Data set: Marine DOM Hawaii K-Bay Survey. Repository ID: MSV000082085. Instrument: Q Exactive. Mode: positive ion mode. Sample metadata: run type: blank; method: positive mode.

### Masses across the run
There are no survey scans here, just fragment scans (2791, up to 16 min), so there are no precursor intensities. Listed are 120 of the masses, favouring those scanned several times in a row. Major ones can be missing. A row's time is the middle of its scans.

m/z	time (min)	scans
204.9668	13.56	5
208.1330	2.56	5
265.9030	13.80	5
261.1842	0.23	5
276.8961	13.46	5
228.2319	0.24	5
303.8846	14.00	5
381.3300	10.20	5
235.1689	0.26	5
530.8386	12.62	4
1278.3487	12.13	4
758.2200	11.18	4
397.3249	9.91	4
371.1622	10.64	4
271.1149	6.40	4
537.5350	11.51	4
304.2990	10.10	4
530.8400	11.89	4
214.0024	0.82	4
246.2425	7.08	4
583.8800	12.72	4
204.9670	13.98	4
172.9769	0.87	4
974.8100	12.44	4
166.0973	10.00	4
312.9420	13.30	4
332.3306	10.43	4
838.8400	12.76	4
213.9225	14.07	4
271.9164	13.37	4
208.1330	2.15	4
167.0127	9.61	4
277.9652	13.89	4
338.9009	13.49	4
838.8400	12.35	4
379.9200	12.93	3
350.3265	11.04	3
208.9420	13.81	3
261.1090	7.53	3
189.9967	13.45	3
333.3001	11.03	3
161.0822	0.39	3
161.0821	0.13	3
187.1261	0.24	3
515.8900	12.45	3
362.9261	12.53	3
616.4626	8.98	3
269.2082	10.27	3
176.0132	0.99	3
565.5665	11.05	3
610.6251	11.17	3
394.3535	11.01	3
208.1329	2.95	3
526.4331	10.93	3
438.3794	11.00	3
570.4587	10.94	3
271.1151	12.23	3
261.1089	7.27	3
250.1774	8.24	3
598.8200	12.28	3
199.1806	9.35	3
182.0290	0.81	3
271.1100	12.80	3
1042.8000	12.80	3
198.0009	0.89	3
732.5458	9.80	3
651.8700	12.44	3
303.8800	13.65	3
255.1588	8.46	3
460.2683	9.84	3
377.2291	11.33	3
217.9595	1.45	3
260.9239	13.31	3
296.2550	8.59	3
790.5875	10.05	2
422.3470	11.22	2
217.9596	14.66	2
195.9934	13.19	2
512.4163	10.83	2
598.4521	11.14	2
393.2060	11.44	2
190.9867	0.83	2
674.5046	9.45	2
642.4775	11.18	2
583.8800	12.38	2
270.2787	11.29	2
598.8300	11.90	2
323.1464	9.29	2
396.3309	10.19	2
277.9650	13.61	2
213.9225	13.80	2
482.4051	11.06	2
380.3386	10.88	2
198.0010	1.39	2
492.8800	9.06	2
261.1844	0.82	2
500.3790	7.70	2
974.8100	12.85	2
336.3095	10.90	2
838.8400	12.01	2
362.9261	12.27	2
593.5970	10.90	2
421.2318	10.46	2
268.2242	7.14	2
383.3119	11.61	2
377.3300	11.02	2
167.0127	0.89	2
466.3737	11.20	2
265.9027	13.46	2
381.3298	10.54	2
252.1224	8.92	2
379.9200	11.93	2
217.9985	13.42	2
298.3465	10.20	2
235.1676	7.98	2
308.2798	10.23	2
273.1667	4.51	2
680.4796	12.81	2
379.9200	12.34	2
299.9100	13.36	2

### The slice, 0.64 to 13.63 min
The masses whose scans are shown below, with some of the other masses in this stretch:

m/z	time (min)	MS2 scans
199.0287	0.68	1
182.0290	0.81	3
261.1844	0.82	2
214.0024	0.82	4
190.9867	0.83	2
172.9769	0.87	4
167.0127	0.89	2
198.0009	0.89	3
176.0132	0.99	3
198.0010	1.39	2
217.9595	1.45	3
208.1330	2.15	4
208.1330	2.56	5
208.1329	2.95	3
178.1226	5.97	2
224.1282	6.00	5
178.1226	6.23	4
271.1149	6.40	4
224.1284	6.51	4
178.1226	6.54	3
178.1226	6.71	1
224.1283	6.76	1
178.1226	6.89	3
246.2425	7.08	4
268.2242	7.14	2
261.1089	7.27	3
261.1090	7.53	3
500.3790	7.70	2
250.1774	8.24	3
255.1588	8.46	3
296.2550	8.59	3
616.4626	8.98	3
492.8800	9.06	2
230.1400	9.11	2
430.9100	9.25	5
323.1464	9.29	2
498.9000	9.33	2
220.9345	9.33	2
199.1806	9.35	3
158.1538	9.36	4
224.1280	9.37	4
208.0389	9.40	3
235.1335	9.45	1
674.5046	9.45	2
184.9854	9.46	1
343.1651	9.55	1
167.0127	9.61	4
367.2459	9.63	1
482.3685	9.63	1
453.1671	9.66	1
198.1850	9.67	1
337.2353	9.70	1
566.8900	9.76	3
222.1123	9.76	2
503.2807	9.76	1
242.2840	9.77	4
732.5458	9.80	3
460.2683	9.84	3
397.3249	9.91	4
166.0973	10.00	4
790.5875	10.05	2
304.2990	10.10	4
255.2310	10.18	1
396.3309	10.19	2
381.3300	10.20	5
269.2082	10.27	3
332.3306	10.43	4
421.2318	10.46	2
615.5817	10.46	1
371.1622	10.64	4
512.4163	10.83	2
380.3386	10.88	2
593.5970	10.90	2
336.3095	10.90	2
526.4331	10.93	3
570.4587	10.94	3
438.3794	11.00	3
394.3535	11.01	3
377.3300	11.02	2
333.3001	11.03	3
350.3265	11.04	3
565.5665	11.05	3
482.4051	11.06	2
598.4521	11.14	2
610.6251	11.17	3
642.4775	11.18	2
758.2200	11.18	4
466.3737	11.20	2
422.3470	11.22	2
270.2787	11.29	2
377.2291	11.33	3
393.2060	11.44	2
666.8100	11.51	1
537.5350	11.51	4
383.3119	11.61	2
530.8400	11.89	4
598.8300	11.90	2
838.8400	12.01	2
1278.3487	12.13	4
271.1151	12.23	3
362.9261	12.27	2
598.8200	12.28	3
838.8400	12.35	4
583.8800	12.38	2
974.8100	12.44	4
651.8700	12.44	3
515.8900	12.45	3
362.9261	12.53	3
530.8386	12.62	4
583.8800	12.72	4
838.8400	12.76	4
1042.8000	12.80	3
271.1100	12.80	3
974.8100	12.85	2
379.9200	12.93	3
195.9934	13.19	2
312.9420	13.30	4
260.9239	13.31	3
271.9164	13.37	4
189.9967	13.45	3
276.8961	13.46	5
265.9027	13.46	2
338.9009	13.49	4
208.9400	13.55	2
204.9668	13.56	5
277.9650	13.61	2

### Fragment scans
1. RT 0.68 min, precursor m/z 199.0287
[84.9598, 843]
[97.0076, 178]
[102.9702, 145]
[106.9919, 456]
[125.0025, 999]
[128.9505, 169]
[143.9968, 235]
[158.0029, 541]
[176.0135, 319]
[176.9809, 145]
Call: Likely calcium adduct ion: CaC8H7N4+. Confidence 0.72.

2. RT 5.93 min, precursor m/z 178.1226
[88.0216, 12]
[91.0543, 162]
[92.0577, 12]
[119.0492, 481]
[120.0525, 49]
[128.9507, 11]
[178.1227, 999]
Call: Ion formula C11H16NO+; adduct and structure open. Confidence 1.00.
Peak formulas, by exact mass: 178.1227 C11H16NO+ precursor; 119.0492 C8H7O+ loss of C3H9N; 91.0543 C7H7+ loss of C4H9NO

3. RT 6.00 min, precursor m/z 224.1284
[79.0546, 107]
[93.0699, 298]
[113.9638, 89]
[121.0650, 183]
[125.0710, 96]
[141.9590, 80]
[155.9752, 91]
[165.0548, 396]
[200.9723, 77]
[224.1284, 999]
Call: Ion formula C12H18NO3+; adduct and structure open. Confidence 0.99.
Peak formulas, by exact mass: 224.1284 C12H18NO3+ precursor; 165.0548 C9H9O3+ loss of C3H9N; 121.0650 C8H9O+; 93.0699 C7H9+; 79.0546 C6H7+

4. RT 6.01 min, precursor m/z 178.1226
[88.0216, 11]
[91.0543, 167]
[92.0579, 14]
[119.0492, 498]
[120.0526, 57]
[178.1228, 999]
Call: Ion formula C11H16NO+; adduct and structure open. Confidence 1.00.
Peak formulas, by exact mass: 178.1228 C11H16NO+ precursor; 119.0492 C8H7O+ loss of C3H9N; 91.0543 C7H7+ loss of C4H9NO

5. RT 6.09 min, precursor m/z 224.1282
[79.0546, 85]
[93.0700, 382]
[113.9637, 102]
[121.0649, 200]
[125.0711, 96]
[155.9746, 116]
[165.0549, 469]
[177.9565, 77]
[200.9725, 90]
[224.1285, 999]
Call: Ion formula C12H18NO3+; adduct and structure open. Confidence 0.99.
Peak formulas, by exact mass: 224.1285 C12H18NO3+ precursor; 165.0549 C9H9O3+ loss of C3H9N; 121.0649 C8H9O+; 93.0700 C7H9+; 79.0546 C6H7+

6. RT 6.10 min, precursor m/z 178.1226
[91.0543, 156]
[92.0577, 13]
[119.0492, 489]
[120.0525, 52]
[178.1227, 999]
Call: Ion formula C11H16NO+; adduct and structure open. Confidence 1.00.
Peak formulas, by exact mass: 178.1227 C11H16NO+ precursor; 119.0492 C8H7O+ loss of C3H9N; 91.0543 C7H7+ loss of C4H9NO

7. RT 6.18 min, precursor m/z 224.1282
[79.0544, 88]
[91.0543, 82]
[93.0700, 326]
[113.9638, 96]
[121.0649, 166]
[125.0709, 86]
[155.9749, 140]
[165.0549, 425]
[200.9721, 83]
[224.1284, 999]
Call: Ion formula C12H18NO3+; adduct and structure open. Confidence 0.99.
Peak formulas, by exact mass: 224.1284 C12H18NO3+ precursor; 165.0549 C9H9O3+ loss of C3H9N; 121.0649 C8H9O+; 93.0700 C7H9+; 91.0543 C7H7+; 79.0544 C6H7+

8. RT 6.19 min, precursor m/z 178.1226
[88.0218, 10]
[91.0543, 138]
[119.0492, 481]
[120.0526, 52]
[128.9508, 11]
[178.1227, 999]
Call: Ion formula C11H16NO+; adduct and structure open. Confidence 1.00.
Peak formulas, by exact mass: 178.1227 C11H16NO+ precursor; 119.0492 C8H7O+ loss of C3H9N; 91.0543 C7H7+ loss of C4H9NO

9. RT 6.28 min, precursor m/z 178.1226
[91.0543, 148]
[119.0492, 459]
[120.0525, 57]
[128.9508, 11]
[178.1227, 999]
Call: Ion formula C11H16NO+; adduct and structure open. Confidence 1.00.
Peak formulas, by exact mass: 178.1227 C11H16NO+ precursor; 119.0492 C8H7O+ loss of C3H9N; 91.0543 C7H7+ loss of C4H9NO

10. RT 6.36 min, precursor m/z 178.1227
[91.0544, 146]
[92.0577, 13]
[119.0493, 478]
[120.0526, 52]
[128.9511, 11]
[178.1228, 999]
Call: Ion formula C11H16NO+; adduct and structure open. Confidence 1.00.
Peak formulas, by exact mass: 178.1228 C11H16NO+ precursor; 119.0493 C8H7O+ loss of C3H9N; 91.0544 C7H7+ loss of C4H9NO

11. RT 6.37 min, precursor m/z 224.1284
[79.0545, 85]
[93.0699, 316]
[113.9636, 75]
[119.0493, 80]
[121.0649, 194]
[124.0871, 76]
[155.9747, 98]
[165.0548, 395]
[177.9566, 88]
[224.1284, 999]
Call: Ion formula C12H18NO3+; adduct and structure open. Confidence 0.99.
Peak formulas, by exact mass: 224.1284 C12H18NO3+ precursor; 165.0548 C9H9O3+ loss of C3H9N; 121.0649 C8H9O+; 119.0493 C8H7O+; 93.0699 C7H9+; 79.0545 C6H7+

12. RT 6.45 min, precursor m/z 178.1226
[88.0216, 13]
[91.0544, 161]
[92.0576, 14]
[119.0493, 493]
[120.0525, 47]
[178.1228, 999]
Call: Ion formula C11H16NO+; adduct and structure open. Confidence 1.00.
Peak formulas, by exact mass: 178.1228 C11H16NO+ precursor; 119.0493 C8H7O+ loss of C3H9N; 91.0544 C7H7+ loss of C4H9NO

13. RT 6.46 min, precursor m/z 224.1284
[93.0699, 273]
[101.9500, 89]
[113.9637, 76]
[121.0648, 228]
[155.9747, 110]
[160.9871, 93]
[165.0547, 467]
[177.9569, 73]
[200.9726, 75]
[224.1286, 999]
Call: Ion formula C12H18NO3+; adduct and structure open. Confidence 0.99.
Peak formulas, by exact mass: 224.1286 C12H18NO3+ precursor; 165.0547 C9H9O3+ loss of C3H9N; 121.0648 C8H9O+; 93.0699 C7H9+

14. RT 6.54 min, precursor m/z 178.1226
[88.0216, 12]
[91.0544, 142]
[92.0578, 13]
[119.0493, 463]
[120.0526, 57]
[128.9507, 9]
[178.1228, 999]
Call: Ion formula C11H16NO+; adduct and structure open. Confidence 1.00.
Peak formulas, by exact mass: 178.1228 C11H16NO+ precursor; 119.0493 C8H7O+ loss of C3H9N; 91.0544 C7H7+ loss of C4H9NO

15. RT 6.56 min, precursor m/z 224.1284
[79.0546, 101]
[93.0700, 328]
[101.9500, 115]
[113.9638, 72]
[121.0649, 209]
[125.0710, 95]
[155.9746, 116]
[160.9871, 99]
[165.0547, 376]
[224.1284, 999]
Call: Ion formula C12H18NO3+; adduct and structure open. Confidence 0.99.
Peak formulas, by exact mass: 224.1284 C12H18NO3+ precursor; 165.0547 C9H9O3+ loss of C3H9N; 121.0649 C8H9O+; 93.0700 C7H9+; 79.0546 C6H7+

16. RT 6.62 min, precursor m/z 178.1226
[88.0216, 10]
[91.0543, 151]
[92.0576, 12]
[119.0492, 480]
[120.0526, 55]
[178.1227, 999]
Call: Ion formula C11H16NO+; adduct and structure open. Confidence 1.00.
Peak formulas, by exact mass: 178.1227 C11H16NO+ precursor; 119.0492 C8H7O+ loss of C3H9N; 91.0543 C7H7+ loss of C4H9NO

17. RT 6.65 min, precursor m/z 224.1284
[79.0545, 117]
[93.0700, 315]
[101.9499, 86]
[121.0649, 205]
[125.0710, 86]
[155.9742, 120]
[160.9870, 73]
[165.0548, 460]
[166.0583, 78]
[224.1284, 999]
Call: Ion formula C12H18NO3+; adduct and structure open. Confidence 0.99.
Peak formulas, by exact mass: 224.1284 C12H18NO3+ precursor; 165.0548 C9H9O3+ loss of C3H9N; 121.0649 C8H9O+; 93.0700 C7H9+; 79.0545 C6H7+

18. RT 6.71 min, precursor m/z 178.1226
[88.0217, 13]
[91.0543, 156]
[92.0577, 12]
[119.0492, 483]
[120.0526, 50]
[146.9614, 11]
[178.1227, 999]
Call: Ion formula C11H16NO+; adduct and structure open. Confidence 1.00.
Peak formulas, by exact mass: 178.1227 C11H16NO+ precursor; 119.0492 C8H7O+ loss of C3H9N; 91.0543 C7H7+ loss of C4H9NO

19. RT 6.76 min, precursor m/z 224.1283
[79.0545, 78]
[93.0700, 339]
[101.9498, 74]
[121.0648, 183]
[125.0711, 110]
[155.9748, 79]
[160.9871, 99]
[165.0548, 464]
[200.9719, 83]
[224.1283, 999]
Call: Ion formula C12H18NO3+; adduct and structure open. Confidence 0.99.
Peak formulas, by exact mass: 224.1283 C12H18NO3+ precursor; 165.0548 C9H9O3+ loss of C3H9N; 121.0648 C8H9O+; 93.0700 C7H9+; 79.0545 C6H7+

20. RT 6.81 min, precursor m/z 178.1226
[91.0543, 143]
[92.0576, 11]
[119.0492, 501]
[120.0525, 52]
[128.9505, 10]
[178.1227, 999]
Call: Ion formula C11H16NO+; adduct and structure open. Confidence 1.00.
Peak formulas, by exact mass: 178.1227 C11H16NO+ precursor; 119.0492 C8H7O+ loss of C3H9N; 91.0543 C7H7+ loss of C4H9NO

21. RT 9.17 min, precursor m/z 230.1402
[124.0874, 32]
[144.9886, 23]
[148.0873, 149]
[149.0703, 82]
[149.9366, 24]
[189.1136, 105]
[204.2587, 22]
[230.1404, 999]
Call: Best ion formula, uncertain: C12H16N5+. Confidence 0.66.
Peak formulas, by exact mass: 230.1404 C12H16N5+ precursor; 189.1136 C10H13N4+ loss of C2H3N; 149.0703 C6H7N5+•; 148.0873 C8H10N3+ loss of C4H6N2; 124.0874 C6H10N3+

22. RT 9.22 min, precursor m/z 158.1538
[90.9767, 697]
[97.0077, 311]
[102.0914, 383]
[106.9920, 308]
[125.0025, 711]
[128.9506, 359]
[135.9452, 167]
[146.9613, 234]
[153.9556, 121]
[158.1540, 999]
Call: Ion C9H20NO+, likely [M+H]+ of C9H19NO; structure open. Some main peaks are unassigned, so the spectrum may be mixed.

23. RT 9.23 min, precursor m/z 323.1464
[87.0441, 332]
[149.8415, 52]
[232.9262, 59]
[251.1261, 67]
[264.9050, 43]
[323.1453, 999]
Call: Ion C15H24NaO6+, likely [M+Na]+ of C15H24O6; structure open. Confidence 0.72.
Peak formulas, by exact mass: 323.1453 C15H24NaO6+ precursor; 251.1261 C12H20NaO4+ loss of C3H4O2; 87.0441 C4H7O2+

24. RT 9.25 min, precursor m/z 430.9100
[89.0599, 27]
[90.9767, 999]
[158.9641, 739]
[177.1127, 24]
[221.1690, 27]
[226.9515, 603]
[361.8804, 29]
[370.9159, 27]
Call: Likely salt cluster ion. Confidence 0.80.

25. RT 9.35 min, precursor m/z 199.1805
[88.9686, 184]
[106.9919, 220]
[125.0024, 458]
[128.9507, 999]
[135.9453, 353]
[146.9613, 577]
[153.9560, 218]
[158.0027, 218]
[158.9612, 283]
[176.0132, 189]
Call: Best ion formula, uncertain: C11H23N2O+. This ion alone may not settle the call. Some main peaks are unassigned, so the spectrum may be mixed.

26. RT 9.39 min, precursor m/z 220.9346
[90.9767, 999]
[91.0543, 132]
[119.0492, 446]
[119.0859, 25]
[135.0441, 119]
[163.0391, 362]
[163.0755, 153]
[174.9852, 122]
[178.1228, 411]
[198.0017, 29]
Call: Likely inorganic or metal-containing ion. A better scan would help confirm this. Confidence 0.78.

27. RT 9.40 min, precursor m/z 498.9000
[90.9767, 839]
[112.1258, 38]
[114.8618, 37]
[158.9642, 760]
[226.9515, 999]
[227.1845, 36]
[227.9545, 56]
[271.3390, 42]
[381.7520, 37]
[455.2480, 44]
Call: Likely salt cluster ion. Confidence 0.96.

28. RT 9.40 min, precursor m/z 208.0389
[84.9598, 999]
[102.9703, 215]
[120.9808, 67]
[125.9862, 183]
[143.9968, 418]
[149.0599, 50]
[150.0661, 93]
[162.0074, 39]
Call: Likely calcium adduct ion: CaC7H10N3O2+. Confidence 0.80.

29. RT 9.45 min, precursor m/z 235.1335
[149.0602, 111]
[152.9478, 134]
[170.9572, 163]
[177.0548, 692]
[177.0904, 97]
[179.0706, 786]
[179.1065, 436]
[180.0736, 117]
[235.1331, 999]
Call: Ion C14H19O3+, likely [M+H]+ of C14H18O3; structure open. Confidence 0.89.
Peak formulas, by exact mass: 235.1331 C14H19O3+ precursor; 179.1065 C11H15O2+ loss of C3H4O; 179.0706 C10H11O3+ loss of C4H8; 177.0904 C11H13O2+ loss of C3H6O; 177.0548 C10H9O3+ loss of C4H10; 149.0602 C9H9O2+ loss of C5H10O

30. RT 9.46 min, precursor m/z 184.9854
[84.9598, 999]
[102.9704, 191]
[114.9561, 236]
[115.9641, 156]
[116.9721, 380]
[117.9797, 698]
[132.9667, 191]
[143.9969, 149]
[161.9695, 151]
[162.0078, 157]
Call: Likely inorganic or metal-containing ion. Confidence 0.80.

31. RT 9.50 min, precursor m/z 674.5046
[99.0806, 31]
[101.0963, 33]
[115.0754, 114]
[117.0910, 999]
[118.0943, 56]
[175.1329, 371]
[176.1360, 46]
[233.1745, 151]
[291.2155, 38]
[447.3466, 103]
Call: [M+NH4]+ of C33H68O12, probably PPG (11), CC(O)COC(C)COC(C)COC(C)COC(C)COC(C)COC(C)COC(C)COC(C)COC(C)COC(C)CO. Confidence 0.71.
Ranked candidates for C33H68O12 [M+NH4]+: PPG (11), CC(O)COC(C)COC(C)COC(C)COC(C)COC(C)COC(C)COC(C)COC(C)COC(C)COC(C)CO: 0.71; none of these: 0.29
Peak formulas, by exact mass: 233.1745 C12H25O4+; 175.1329 C9H19O3+; 117.0910 C6H13O2+; 115.0754 C6H11O2+

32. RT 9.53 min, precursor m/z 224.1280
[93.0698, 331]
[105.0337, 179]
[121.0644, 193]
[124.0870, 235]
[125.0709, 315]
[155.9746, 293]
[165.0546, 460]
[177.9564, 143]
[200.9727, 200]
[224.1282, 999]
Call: Ion formula C12H18NO3+; adduct and structure open.

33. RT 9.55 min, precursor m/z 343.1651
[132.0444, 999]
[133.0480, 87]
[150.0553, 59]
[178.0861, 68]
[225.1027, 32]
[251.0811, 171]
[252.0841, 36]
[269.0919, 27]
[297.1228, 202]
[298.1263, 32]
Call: Tentatively CCOC(=O)Nc1ccccc1Cc1ccccc1NC(=O)OCC or a related isomer (C19H22N2O4, [M+H]+). Confidence 0.52. Class: Benzene and substituted derivatives.
Ranked candidates for C19H22N2O4 [M+H]+: CCOC(=O)Nc1ccccc1Cc1ccccc1NC(=O)OCC: 0.32; CCOC(=O)Nc1ccc(Cc2ccc(NC(=O)OCC)cc2)cc1: 0.26; CCOC(=O)Nc1ccc(Cc2ccccc2NC(=O)OCC)cc1: 0.06; none of these: 0.36
Peak formulas, by exact mass: 297.1228 C17H17N2O3+ loss of C2H6O; 178.0861 C10H12NO2+; 150.0553 C8H8NO2+; 132.0444 C8H6NO+

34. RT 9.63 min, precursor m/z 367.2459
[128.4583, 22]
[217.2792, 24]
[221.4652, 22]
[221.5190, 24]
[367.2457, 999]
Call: Best ion formula, uncertain: C19H36NaO5+. This ion alone may not settle the call.

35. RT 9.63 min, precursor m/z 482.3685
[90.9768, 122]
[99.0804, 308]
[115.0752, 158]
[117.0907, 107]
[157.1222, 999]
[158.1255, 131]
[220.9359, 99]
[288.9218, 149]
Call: Ion C24H52NO8+, likely [M+NH4]+ of C24H48O8; structure open. Confidence 0.83.
Ranked candidates for C24H48O8 [M+NH4]+: C=CCOCC(C)OCC(C)OCC(C)OCC(C)OCC(C)OCC(C)OCC(C)O (in silico): 0.18; C=CCOC(C)COC(C)COC(C)COC(C)COC(C)COC(C)COC(C)CO (in silico): 0.03; none of these: 0.79
Peak formulas, by exact mass: 157.1222 C9H17O2+; 117.0907 C6H13O2+; 115.0752 C6H11O2+; 99.0804 C6H11O+

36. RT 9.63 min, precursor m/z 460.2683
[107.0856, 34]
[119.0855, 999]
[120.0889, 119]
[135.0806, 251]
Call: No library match. No confident formula.

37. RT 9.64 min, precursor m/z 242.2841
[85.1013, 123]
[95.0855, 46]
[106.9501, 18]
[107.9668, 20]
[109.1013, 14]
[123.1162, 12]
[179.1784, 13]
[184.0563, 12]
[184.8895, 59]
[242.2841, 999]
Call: Ion formula C16H36N+; adduct and structure open.

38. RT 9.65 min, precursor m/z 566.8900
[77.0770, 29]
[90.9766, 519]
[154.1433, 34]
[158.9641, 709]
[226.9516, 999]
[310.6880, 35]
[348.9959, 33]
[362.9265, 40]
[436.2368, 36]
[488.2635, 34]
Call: Likely salt cluster ion. Confidence 0.80.

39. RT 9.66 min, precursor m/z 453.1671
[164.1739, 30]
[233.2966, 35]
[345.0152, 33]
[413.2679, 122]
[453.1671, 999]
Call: Best ion formula, uncertain: C24H30KO6+.

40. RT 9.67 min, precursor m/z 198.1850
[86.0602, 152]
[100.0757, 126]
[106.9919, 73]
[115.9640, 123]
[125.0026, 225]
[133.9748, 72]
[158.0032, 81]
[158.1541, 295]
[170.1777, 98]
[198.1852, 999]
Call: Ion C12H24NO+, likely [M+H]+ of C12H23NO; structure open.

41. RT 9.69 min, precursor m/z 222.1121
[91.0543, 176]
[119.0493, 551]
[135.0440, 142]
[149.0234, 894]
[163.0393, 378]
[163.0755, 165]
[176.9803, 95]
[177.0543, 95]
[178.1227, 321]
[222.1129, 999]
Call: Best ion formula, uncertain: C12H16NO3+. Confidence 0.69.
Peak formulas, by exact mass: 222.1129 C12H16NO3+ precursor; 178.1227 C11H16NO+ loss of CO2; 177.0543 C10H9O3+ loss of C2H7N; 163.0755 C10H11O2+ loss of C2H5NO; 163.0393 C9H7O3+ loss of C3H9N; 149.0234 C8H5O3+ loss of C4H11N; 135.0440 C8H7O2+ loss of C4H9NO; 119.0493 C8H7O+; 91.0543 C7H7+

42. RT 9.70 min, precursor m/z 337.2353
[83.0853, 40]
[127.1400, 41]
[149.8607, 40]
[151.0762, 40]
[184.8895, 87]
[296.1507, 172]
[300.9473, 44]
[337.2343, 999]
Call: Best ion formula, uncertain: C18H34NaO4+. A better scan would help confirm this.

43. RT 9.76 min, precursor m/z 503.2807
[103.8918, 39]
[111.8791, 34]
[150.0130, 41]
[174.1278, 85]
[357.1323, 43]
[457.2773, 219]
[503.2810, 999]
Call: Best ion formula, uncertain: C23H44NaO10+. This ion alone may not settle the call.

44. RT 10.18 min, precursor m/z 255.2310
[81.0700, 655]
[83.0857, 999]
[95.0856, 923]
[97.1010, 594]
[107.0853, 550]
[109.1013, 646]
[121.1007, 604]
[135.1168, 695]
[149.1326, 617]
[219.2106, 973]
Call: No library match. No confident formula. Neutral losses: 2 H2O to 219.2106.

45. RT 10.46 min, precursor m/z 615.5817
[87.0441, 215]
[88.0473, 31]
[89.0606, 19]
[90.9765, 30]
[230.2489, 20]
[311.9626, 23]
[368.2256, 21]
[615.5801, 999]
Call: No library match. Tentative formulas, best first: C40H75N2O2+ 0.36.

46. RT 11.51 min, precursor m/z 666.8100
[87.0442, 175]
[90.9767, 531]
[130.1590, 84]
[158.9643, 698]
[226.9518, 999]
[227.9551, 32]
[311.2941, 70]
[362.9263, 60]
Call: Likely inorganic or metal-containing ion. Confidence 0.80.

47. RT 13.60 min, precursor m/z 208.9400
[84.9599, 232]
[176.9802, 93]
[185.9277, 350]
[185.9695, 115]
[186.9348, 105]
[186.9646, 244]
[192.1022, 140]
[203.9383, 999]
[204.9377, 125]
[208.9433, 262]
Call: Likely inorganic or metal-containing ion. Confidence 0.80.

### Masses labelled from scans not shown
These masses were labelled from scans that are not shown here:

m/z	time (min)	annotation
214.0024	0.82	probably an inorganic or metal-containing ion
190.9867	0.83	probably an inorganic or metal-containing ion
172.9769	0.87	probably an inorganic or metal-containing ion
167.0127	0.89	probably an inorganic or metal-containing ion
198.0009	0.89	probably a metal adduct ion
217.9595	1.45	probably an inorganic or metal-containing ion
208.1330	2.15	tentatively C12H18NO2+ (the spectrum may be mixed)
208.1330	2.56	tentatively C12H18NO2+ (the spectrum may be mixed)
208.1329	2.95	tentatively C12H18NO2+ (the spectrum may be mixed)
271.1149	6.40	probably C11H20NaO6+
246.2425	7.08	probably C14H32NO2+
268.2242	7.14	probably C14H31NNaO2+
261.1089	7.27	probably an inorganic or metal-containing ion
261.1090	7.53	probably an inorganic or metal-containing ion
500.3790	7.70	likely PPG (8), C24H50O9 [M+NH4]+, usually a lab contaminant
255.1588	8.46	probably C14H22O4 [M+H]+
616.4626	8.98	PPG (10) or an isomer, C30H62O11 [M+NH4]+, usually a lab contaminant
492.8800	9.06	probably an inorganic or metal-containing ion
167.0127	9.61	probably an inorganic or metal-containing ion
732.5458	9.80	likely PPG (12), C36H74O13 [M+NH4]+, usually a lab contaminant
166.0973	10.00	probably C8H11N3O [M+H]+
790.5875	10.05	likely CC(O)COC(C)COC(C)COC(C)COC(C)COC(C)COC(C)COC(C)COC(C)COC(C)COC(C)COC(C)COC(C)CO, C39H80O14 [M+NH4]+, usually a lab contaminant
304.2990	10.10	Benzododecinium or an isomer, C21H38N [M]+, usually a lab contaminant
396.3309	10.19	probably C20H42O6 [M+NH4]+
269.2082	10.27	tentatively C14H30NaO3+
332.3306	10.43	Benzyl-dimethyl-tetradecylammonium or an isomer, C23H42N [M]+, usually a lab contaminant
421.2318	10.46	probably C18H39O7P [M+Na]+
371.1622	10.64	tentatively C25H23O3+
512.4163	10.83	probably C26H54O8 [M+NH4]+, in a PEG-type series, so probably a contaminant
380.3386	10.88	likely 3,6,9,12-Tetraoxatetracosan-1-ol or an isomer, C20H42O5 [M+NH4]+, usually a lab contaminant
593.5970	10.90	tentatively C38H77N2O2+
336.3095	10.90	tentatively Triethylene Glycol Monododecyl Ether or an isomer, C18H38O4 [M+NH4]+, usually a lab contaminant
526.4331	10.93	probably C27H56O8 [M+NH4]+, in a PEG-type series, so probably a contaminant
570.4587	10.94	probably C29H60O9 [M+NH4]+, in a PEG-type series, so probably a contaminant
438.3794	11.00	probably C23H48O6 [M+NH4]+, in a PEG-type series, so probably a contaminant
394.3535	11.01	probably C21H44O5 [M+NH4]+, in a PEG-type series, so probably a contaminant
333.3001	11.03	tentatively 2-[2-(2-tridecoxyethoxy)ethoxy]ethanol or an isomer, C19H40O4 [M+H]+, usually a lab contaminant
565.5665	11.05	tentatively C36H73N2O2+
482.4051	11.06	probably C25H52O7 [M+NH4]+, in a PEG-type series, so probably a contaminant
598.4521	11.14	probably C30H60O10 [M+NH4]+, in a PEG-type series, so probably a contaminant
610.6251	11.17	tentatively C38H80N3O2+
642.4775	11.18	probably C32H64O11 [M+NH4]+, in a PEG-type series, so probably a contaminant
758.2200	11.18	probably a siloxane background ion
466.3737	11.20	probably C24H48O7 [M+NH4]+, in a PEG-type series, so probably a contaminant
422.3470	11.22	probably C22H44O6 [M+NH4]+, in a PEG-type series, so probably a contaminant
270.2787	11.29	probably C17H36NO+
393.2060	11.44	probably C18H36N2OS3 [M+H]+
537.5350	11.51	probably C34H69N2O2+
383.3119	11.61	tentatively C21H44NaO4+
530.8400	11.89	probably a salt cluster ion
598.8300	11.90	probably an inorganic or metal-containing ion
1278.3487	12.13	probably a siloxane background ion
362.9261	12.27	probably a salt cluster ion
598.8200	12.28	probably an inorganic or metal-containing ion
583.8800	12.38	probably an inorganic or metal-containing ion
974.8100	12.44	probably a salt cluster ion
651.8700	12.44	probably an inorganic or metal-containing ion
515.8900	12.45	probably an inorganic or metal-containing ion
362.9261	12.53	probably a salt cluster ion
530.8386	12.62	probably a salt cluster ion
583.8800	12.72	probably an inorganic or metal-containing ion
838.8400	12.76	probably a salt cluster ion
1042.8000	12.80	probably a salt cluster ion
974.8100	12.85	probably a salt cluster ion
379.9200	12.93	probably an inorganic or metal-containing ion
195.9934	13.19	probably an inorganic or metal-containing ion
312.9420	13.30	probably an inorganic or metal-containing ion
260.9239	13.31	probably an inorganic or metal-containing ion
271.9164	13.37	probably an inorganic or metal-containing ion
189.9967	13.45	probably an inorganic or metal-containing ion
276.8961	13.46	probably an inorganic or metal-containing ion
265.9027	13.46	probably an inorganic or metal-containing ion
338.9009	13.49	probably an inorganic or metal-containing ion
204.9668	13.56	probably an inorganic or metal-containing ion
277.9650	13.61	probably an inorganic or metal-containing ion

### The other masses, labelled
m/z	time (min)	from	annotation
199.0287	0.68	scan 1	probably a calcium adduct ion
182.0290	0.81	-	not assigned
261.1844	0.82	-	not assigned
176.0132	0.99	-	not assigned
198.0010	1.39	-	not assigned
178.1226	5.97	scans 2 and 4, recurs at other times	C11H16NO+ (perhaps background, or a peak's tail)
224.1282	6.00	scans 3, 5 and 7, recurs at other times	C12H18NO3+ (perhaps background, or a peak's tail)
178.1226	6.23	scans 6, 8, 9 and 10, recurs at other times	C11H16NO+ (perhaps background, or a peak's tail)
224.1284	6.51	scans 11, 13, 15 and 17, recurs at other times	C12H18NO3+ (perhaps background, or a peak's tail)
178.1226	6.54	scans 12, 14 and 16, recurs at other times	C11H16NO+ (perhaps background, or a peak's tail)
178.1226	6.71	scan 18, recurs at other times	C11H16NO+ (perhaps background, or a peak's tail)
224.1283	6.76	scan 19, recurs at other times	C12H18NO3+ (perhaps background, or a peak's tail)
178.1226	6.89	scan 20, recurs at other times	C11H16NO+ (perhaps background, or a peak's tail)
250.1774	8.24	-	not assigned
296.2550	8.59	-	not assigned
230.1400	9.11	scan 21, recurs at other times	tentatively C12H16N5+ (perhaps background, or a peak's tail)
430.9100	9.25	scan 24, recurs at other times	probably a salt cluster ion (perhaps background, or a peak's tail)
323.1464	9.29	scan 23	probably C15H24O6 [M+Na]+
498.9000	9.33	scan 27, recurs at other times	probably a salt cluster ion (perhaps background, or a peak's tail)
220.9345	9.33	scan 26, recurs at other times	probably an inorganic or metal-containing ion (perhaps background, or a peak's tail)
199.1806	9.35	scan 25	tentatively C11H23N2O+ (the spectrum may be mixed)
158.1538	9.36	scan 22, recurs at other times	probably C9H19NO [M+H]+ (the spectrum may be mixed) (perhaps background, or a peak's tail)
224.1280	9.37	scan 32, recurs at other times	probably C12H18NO3+ (perhaps background, or a peak's tail)
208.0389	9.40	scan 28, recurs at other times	probably a calcium adduct ion (perhaps background, or a peak's tail)
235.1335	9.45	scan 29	probably C14H18O3 [M+H]+
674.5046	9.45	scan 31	likely PPG (11), C33H68O12 [M+NH4]+, usually a lab contaminant
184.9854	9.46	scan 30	probably an inorganic or metal-containing ion
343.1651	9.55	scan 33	tentatively CCOC(=O)Nc1ccccc1Cc1ccccc1NC(=O)OCC or an isomer, C19H22N2O4 [M+H]+, usually a lab contaminant
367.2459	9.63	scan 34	tentatively C19H36NaO5+
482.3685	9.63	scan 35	probably C24H48O8 [M+NH4]+
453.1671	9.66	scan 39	tentatively C24H30KO6+
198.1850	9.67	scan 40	probably C12H23NO [M+H]+
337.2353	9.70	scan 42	tentatively C18H34NaO4+
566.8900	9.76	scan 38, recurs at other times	probably a salt cluster ion (perhaps background, or a peak's tail)
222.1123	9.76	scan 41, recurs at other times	tentatively C12H16NO3+ (perhaps background, or a peak's tail)
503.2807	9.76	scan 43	tentatively C23H44NaO10+
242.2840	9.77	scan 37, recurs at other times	probably C16H36N+ (perhaps background, or a peak's tail)
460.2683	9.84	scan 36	not assigned
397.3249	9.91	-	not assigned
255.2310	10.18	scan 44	not assigned
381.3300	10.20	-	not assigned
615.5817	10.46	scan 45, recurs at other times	not assigned (perhaps background, or a peak's tail)
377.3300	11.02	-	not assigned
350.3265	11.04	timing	probably [M+NH4]+ of the molecule that gives 333.3001 (tentatively 2-[2-(2-tridecoxyethoxy)ethoxy]ethanol or an isomer), usually a lab contaminant
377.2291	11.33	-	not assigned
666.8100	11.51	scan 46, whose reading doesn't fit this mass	not assigned
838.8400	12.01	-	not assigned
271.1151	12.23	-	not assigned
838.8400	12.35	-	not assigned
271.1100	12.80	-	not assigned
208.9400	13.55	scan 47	probably an inorganic or metal-containing ion

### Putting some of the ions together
- At 11.03 min, 2 masses probably come from one molecule, tentatively 2-[2-(2-tridecoxyethoxy)ethoxy]ethanol or an isomer (C19H40O4), usually a lab contaminant: 333.3001 [M+H]+ and 350.3265 [M+NH4]+.